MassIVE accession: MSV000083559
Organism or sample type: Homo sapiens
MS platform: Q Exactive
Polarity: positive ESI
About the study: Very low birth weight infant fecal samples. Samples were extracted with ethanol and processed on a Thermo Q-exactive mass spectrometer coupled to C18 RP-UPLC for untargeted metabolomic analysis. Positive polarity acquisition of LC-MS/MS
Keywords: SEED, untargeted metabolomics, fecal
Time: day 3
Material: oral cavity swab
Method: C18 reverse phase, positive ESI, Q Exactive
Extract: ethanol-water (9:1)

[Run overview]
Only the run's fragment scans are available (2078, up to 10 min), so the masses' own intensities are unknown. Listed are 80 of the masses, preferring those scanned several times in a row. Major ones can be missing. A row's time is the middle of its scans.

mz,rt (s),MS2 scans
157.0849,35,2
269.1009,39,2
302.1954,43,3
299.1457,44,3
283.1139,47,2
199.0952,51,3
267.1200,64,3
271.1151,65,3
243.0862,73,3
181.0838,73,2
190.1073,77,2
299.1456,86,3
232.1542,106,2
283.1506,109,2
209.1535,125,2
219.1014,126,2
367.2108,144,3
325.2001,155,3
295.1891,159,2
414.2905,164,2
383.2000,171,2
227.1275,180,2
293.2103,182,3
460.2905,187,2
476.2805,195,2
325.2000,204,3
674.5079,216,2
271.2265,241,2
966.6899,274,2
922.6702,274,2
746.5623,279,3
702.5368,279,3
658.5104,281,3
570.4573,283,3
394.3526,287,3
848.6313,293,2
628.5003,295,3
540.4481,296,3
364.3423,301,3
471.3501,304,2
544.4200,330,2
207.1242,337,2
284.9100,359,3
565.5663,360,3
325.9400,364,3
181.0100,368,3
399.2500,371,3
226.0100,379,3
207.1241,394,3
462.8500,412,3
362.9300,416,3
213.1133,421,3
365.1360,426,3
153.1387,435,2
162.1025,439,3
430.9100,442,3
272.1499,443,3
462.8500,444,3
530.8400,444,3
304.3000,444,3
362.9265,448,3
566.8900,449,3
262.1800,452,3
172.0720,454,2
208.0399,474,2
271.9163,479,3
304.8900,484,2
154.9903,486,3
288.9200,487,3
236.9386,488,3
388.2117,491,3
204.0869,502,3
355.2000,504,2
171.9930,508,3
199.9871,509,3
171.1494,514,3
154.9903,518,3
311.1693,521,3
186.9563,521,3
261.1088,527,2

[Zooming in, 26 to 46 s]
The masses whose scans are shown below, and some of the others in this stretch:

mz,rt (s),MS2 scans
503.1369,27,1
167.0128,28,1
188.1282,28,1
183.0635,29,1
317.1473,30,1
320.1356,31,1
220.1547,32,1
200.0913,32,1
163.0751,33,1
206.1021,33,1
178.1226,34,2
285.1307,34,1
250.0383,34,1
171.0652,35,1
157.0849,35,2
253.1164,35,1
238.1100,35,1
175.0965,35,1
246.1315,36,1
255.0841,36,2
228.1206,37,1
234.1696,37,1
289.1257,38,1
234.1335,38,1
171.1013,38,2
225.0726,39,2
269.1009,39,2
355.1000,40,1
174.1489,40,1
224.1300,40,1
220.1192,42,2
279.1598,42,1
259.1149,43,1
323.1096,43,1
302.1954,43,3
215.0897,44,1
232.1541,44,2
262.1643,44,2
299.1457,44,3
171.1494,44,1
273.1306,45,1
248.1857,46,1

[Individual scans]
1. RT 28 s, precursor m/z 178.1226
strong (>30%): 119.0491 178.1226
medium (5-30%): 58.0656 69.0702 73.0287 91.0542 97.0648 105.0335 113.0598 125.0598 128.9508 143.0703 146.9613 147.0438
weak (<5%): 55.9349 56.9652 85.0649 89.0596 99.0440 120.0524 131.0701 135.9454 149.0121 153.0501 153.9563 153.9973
Tentatively trimethyl(phenacyl)azanium, C[N+](C)(C)CC(=O)c1ccccc1 or a related isomer (C11H16NO, [M]+).
Peak assignments: m/z 58.0656 C3H8N+ (loss of C8H8O); m/z 69.0702 C5H9+ (loss of C6H7NO); m/z 85.0649 C5H9O+ (loss of C6H7N); m/z 91.0542 C7H7+ (loss of C4H9NO); m/z 97.0648 C6H9O+ (loss of C5H7N); m/z 105.0335 C7H5O+ (loss of C4H11N); m/z 119.0491 C8H7O+ (loss of C3H9N); m/z 178.1226 precursor
Ranked candidates for C11H16NO [M]+: 0.25 trimethyl(phenacyl)azanium, C[N+](C)(C)CC(=O)c1ccccc1; 0.75 something else

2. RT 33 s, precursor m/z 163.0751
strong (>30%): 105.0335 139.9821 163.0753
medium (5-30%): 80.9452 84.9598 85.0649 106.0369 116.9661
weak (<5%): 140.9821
The ion is C10H11O2+.
Peak assignments: m/z 105.0335 C7H5O+ (loss of C3H6O); m/z 163.0753 precursor

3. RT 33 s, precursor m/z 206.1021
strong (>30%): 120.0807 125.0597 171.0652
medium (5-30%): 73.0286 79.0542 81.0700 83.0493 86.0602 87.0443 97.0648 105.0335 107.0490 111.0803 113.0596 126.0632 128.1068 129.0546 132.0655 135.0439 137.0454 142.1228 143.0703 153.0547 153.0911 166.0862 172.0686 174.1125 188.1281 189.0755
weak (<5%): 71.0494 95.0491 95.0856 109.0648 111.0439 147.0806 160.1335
The ion is C8H16NO5+.
Peak assignments: m/z 71.0494 C4H7O+ (loss of C4H9NO4); m/z 73.0286 C3H5O2+ (loss of C5H11NO3); m/z 79.0542 C6H7+; m/z 81.0700 C6H9+ (loss of C2H7NO5); m/z 83.0493 C5H7O+ (loss of C3H9NO4); m/z 87.0443 C4H7O2+ (loss of C4H9NO3); m/z 95.0491 C6H7O+; m/z 95.0856 C7H11+ (loss of CH5NO5); m/z 97.0648 C6H9O+ (loss of C2H7NO4); m/z 105.0335 C7H5O+; m/z 107.0490 C7H7O+; m/z 109.0648 C7H9O+; m/z 111.0439 C6H7O2+; m/z 111.0803 C7H11O+ (loss of CH5NO4); m/z 113.0596 C6H9O2+ (loss of C2H7NO3); m/z 125.0597 C7H9O2+; m/z 129.0546 C6H9O3+ (loss of C2H7NO2); m/z 135.0439 C8H7O2+; m/z 137.0454 C4H9O5+ (loss of C4H7N); m/z 143.0703 C7H11O3+ (loss of CH5NO2); m/z 153.0547 C8H9O3+ (loss of 2 H2O + NH3); m/z 171.0652 C8H11O4+ (loss of H2O + NH3); m/z 189.0755 C8H13O5+ (loss of NH3)

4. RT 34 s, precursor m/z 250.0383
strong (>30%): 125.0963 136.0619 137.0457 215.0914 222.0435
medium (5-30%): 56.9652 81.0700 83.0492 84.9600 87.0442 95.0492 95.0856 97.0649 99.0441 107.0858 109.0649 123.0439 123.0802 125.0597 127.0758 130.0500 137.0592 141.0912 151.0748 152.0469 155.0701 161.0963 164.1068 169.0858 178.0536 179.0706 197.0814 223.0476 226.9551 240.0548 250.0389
Precursor loses CO to 222.0435. Low-mass fragments fit 130.0500 C5H8NO3+, 127.0758 C7H11O2+, 95.0856 C7H11+, 87.0442 C4H7O2+, 81.0700 C6H9+.

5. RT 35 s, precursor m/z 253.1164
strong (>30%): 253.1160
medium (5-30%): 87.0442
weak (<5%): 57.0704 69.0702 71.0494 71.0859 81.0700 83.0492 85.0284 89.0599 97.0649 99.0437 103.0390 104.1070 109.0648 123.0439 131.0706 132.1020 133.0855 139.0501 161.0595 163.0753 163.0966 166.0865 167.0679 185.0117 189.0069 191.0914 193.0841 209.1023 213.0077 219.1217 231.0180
Low-mass fragments fit 131.0706 C6H11O3+, 104.1070 C5H14NO+, 103.0390 C4H7O3+, 89.0599 C4H9O2+, 87.0442 C4H7O2+, 81.0700 C6H9+, 71.0859 C5H11+, 57.0704 C4H9+.

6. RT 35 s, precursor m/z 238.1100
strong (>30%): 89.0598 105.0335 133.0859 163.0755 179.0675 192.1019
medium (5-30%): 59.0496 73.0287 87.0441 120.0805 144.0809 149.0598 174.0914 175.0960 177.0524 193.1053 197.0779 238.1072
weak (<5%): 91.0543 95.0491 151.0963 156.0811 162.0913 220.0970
Low-mass fragments fit 144.0809 C10H10N+, 120.0805 C8H10N+, 89.0598 C4H9O2+, 87.0441 C4H7O2+, 73.0287 C3H5O2+, 59.0496 C3H7O+.

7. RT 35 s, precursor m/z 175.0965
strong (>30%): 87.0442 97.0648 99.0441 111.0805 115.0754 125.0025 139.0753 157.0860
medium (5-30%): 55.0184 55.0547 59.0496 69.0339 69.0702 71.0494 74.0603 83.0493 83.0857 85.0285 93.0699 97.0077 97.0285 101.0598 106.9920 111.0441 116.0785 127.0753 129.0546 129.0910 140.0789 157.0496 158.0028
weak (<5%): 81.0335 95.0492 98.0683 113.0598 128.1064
The ion is C8H15O4+.
Peak assignments: m/z 55.0184 C3H3O+ (loss of C5H12O3); m/z 55.0547 C4H7+ (loss of C4H8O4); m/z 59.0496 C3H7O+ (loss of C5H8O3); m/z 69.0339 C4H5O+ (loss of C4H10O3); m/z 69.0702 C5H9+ (loss of C3H6O4); m/z 71.0494 C4H7O+ (loss of C4H8O3); m/z 81.0335 C5H5O+; m/z 83.0493 C5H7O+ (loss of C3H8O3); m/z 83.0857 C6H11+ (loss of C2H4O4); m/z 85.0285 C4H5O2+ (loss of C4H10O2); m/z 87.0442 C4H7O2+ (loss of C4H8O2); m/z 93.0699 C7H9+; m/z 95.0492 C6H7O+; m/z 97.0285 C5H5O2+; m/z 97.0648 C6H9O+ (loss of C2H6O3); m/z 99.0441 C5H7O2+ (loss of C3H8O2); m/z 101.0598 C5H9O2+ (loss of C3H6O2); m/z 111.0441 C6H7O2+; m/z 111.0805 C7H11O+ (loss of CH2O2 + H2O); m/z 113.0598 C6H9O2+ (loss of C2H6O2); m/z 115.0754 C6H11O2+ (loss of C2H4O2); m/z 127.0753 C7H11O2+ (loss of CH4O2); m/z 129.0546 C6H9O3+ (loss of C2H6O); m/z 129.0910 C7H13O2+ (loss of CH2O2); m/z 139.0753 C8H11O2+ (loss of 2 H2O); m/z 157.0860 C8H13O3+ (loss of H2O)

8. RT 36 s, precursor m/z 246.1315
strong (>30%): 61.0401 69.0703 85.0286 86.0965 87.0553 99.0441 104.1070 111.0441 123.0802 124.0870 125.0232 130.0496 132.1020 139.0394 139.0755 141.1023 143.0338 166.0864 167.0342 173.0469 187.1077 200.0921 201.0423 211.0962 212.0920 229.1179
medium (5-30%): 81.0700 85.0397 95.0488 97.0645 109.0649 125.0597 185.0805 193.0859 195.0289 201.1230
Best ion formula, uncertain: C9H21NNaO5+. Another ion of the same compound would help confirm this.

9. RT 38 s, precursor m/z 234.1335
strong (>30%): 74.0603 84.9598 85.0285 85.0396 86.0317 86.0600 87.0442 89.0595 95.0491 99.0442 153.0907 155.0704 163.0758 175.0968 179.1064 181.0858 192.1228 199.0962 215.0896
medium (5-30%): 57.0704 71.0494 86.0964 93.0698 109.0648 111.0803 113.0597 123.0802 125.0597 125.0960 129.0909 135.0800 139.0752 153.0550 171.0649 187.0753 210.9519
The ion is C10H20NO5+.
Peak assignments: m/z 57.0704 C4H9+ (loss of C6H11NO5); m/z 71.0494 C4H7O+ (loss of C6H13NO4); m/z 85.0285 C4H5O2+ (loss of C6H15NO3); m/z 87.0442 C4H7O2+ (loss of C6H13NO3); m/z 89.0595 C4H9O2+ (loss of C6H11NO3); m/z 93.0698 C7H9+; m/z 95.0491 C6H7O+; m/z 99.0442 C5H7O2+ (loss of C5H13NO3); m/z 109.0648 C7H9O+; m/z 111.0803 C7H11O+ (loss of C3H9NO4); m/z 113.0597 C6H9O2+ (loss of C4H11NO3); m/z 123.0802 C8H11O+; m/z 125.0597 C7H9O2+; m/z 125.0960 C8H13O+ (loss of C2H7NO4); m/z 129.0909 C7H13O2+ (loss of C3H7NO3); m/z 135.0800 C9H11O+; m/z 139.0752 C8H11O2+; m/z 153.0550 C8H9O3+; m/z 153.0907 C9H13O2+; m/z 155.0704 C8H11O3+; m/z 163.0758 C10H11O2+; m/z 171.0649 C8H11O4+; m/z 175.0968 C8H15O4+ (loss of C2H5NO); m/z 181.0858 C10H13O3+ (loss of 2 H2O + NH3); m/z 192.1228 C8H18NO4+ (loss of C2H2O); m/z 199.0962 C10H15O4+ (loss of H2O + NH3)

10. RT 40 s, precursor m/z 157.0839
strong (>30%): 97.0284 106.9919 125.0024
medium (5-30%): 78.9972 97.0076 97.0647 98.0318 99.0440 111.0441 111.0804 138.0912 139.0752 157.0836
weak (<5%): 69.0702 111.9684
Best ion formula, uncertain: C6H14NaO3+. Some main peaks are unassigned, so the spectrum may be mixed.

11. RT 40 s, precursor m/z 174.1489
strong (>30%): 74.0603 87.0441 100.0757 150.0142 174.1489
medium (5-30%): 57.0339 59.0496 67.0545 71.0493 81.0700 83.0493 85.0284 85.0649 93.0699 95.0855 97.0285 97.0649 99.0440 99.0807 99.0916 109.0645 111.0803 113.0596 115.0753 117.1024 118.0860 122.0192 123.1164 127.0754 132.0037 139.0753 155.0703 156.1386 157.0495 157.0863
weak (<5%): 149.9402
Likely formula C9H19NO2 ([M+H]+, ion C9H20NO2+).
Peak assignments: m/z 57.0339 C3H5O+ (loss of C6H15NO); m/z 59.0496 C3H7O+ (loss of C6H13NO); m/z 67.0545 C5H7+; m/z 71.0493 C4H7O+ (loss of C5H13NO); m/z 74.0603 C3H8NO+ (loss of C6H12O); m/z 81.0700 C6H9+; m/z 83.0493 C5H7O+; m/z 85.0284 C4H5O2+; m/z 85.0649 C5H9O+ (loss of C4H11NO); m/z 87.0441 C4H7O2+ (loss of C5H13N); m/z 93.0699 C7H9+; m/z 95.0855 C7H11+; m/z 97.0649 C6H9O+; m/z 99.0807 C6H11O+ (loss of C3H9NO); m/z 100.0757 C5H10NO+ (loss of C4H10O); m/z 111.0803 C7H11O+; m/z 115.0753 C6H11O2+ (loss of C3H9N); m/z 118.0860 C5H12NO2+ (loss of C4H8); m/z 156.1386 C9H18NO+ (loss of H2O); m/z 174.1489 precursor
Ranked candidates: 0.23 CC1(C)CC(O)CC(C)(C)N1O as [M+H]+; 0.04 4-Hydroxynonenal, CCCCCC(O)C=CC=O as [M+NH4]+; 0.73 something else

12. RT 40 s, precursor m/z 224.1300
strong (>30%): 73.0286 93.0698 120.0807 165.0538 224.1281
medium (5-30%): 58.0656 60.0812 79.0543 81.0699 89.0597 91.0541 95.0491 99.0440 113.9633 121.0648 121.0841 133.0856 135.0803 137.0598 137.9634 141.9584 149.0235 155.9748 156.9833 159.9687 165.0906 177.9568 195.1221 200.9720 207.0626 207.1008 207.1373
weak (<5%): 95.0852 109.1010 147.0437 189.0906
Low-mass fragments fit 120.0807 C8H10N+, 93.0698 C7H9+, 91.0541 C7H7+, 89.0597 C4H9O2+, 81.0699 C6H9+, 79.0543 C6H7+, 73.0286 C3H5O2+, 60.0812 C3H10N+, 58.0656 C3H8N+.

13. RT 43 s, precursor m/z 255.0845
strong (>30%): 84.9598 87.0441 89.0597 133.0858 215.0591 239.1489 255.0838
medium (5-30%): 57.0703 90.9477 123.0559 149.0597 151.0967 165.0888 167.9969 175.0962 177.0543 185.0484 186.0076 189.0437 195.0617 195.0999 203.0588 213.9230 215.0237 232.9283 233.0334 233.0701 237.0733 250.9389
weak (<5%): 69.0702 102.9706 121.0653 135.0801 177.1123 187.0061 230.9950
Best ion formula, uncertain: C10H16NaO6+.

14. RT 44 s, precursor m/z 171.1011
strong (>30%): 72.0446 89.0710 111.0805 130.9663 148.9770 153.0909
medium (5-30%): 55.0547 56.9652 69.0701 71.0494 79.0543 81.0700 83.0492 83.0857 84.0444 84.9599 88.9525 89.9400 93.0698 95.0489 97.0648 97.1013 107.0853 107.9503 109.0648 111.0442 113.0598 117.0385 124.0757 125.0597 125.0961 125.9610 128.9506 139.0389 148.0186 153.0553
Likely formula C9H14O3 ([M+H]+, ion C9H15O3+). Some main peaks are unassigned, so the spectrum may be mixed.

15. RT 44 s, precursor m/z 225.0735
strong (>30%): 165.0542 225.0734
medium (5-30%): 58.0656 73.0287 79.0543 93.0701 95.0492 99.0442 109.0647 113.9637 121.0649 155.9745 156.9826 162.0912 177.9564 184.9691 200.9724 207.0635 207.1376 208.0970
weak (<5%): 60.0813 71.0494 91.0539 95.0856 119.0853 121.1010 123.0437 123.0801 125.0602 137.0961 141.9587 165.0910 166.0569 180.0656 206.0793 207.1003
Likely formula C9H14O5 ([M+Na]+, ion C9H14NaO5+). This scan alone may not settle the call.
Peak assignments: m/z 71.0494 C4H7O+ (loss of C5H7NaO4); m/z 73.0287 C3H5O2+ (loss of C6H9NaO3); m/z 79.0543 C6H7+ (loss of C3H7NaO5); m/z 91.0539 C7H7+; m/z 93.0701 C7H9+ (loss of C2H5NaO5); m/z 95.0492 C6H7O+ (loss of C3H7NaO4); m/z 95.0856 C7H11+ (loss of C2H3NaO5); m/z 99.0442 C5H7O2+ (loss of C4H7NaO3); m/z 109.0647 C7H9O+ (loss of C2H5NaO4); m/z 121.0649 C8H9O+; m/z 123.0437 C7H7O2+; m/z 123.0801 C8H11O+ (loss of CH3NaO4); m/z 125.0602 C7H9O2+ (loss of C2H5NaO3); m/z 165.0542 C9H9O3+; m/z 207.0635 C9H12NaO4+ (loss of H2O); m/z 225.0734 precursor

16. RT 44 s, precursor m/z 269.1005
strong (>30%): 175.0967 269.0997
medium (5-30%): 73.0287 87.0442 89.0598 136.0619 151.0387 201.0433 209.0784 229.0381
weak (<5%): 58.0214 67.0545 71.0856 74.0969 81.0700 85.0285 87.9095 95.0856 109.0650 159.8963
Best ion formula, uncertain: C11H18NaO6+. This scan alone may not settle the call.
Peak assignments: m/z 67.0545 C5H7+; m/z 71.0856 C5H11+ (loss of C6H7NaO6); m/z 73.0287 C3H5O2+ (loss of C8H13NaO4); m/z 81.0700 C6H9+ (loss of C5H9NaO6); m/z 85.0285 C4H5O2+ (loss of C7H13NaO4); m/z 87.0442 C4H7O2+ (loss of C7H11NaO4); m/z 89.0598 C4H9O2+ (loss of C7H9NaO4); m/z 95.0856 C7H11+ (loss of C4H7NaO6); m/z 109.0650 C7H9O+ (loss of C4H9NaO5); m/z 151.0387 C8H7O3+; m/z 175.0967 C8H15O4+ (loss of C3H3NaO2); m/z 209.0784 C9H14NaO4+ (loss of C2H4O2); m/z 269.0997 precursor

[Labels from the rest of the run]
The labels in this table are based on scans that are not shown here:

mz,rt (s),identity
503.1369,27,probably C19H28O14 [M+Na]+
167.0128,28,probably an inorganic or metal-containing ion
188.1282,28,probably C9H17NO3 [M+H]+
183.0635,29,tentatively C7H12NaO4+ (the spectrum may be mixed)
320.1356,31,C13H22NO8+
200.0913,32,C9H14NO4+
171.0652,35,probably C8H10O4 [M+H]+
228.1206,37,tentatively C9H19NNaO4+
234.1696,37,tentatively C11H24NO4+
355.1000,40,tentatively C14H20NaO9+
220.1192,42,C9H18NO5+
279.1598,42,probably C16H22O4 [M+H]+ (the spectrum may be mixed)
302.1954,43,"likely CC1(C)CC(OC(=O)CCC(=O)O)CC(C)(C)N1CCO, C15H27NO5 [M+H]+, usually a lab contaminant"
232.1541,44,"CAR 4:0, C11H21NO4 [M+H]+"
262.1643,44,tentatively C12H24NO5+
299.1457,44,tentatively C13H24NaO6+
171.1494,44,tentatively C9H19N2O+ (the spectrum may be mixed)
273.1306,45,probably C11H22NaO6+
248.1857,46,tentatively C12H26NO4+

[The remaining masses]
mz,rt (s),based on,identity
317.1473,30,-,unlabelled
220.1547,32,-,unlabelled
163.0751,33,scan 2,C10H11O2+
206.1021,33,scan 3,C8H16NO5+
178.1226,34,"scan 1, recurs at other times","tentatively trimethyl(phenacyl)azanium or an isomer, C11H16NO [M]+ (perhaps background, or a peak's tail)"
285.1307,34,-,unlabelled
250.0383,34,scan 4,unlabelled
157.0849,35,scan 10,tentatively C6H14NaO3+ (the spectrum may be mixed)
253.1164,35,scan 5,unlabelled
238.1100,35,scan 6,unlabelled
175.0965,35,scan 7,C8H15O4+
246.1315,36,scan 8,tentatively C9H21NNaO5+
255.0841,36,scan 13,tentatively C10H16NaO6+
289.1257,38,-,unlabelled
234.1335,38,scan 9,C10H20NO5+
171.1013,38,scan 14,probably C9H14O3 [M+H]+ (the spectrum may be mixed)
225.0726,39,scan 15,probably C9H14O5 [M+Na]+
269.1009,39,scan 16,tentatively C11H18NaO6+
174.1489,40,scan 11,probably C9H19NO2 [M+H]+
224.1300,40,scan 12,unlabelled
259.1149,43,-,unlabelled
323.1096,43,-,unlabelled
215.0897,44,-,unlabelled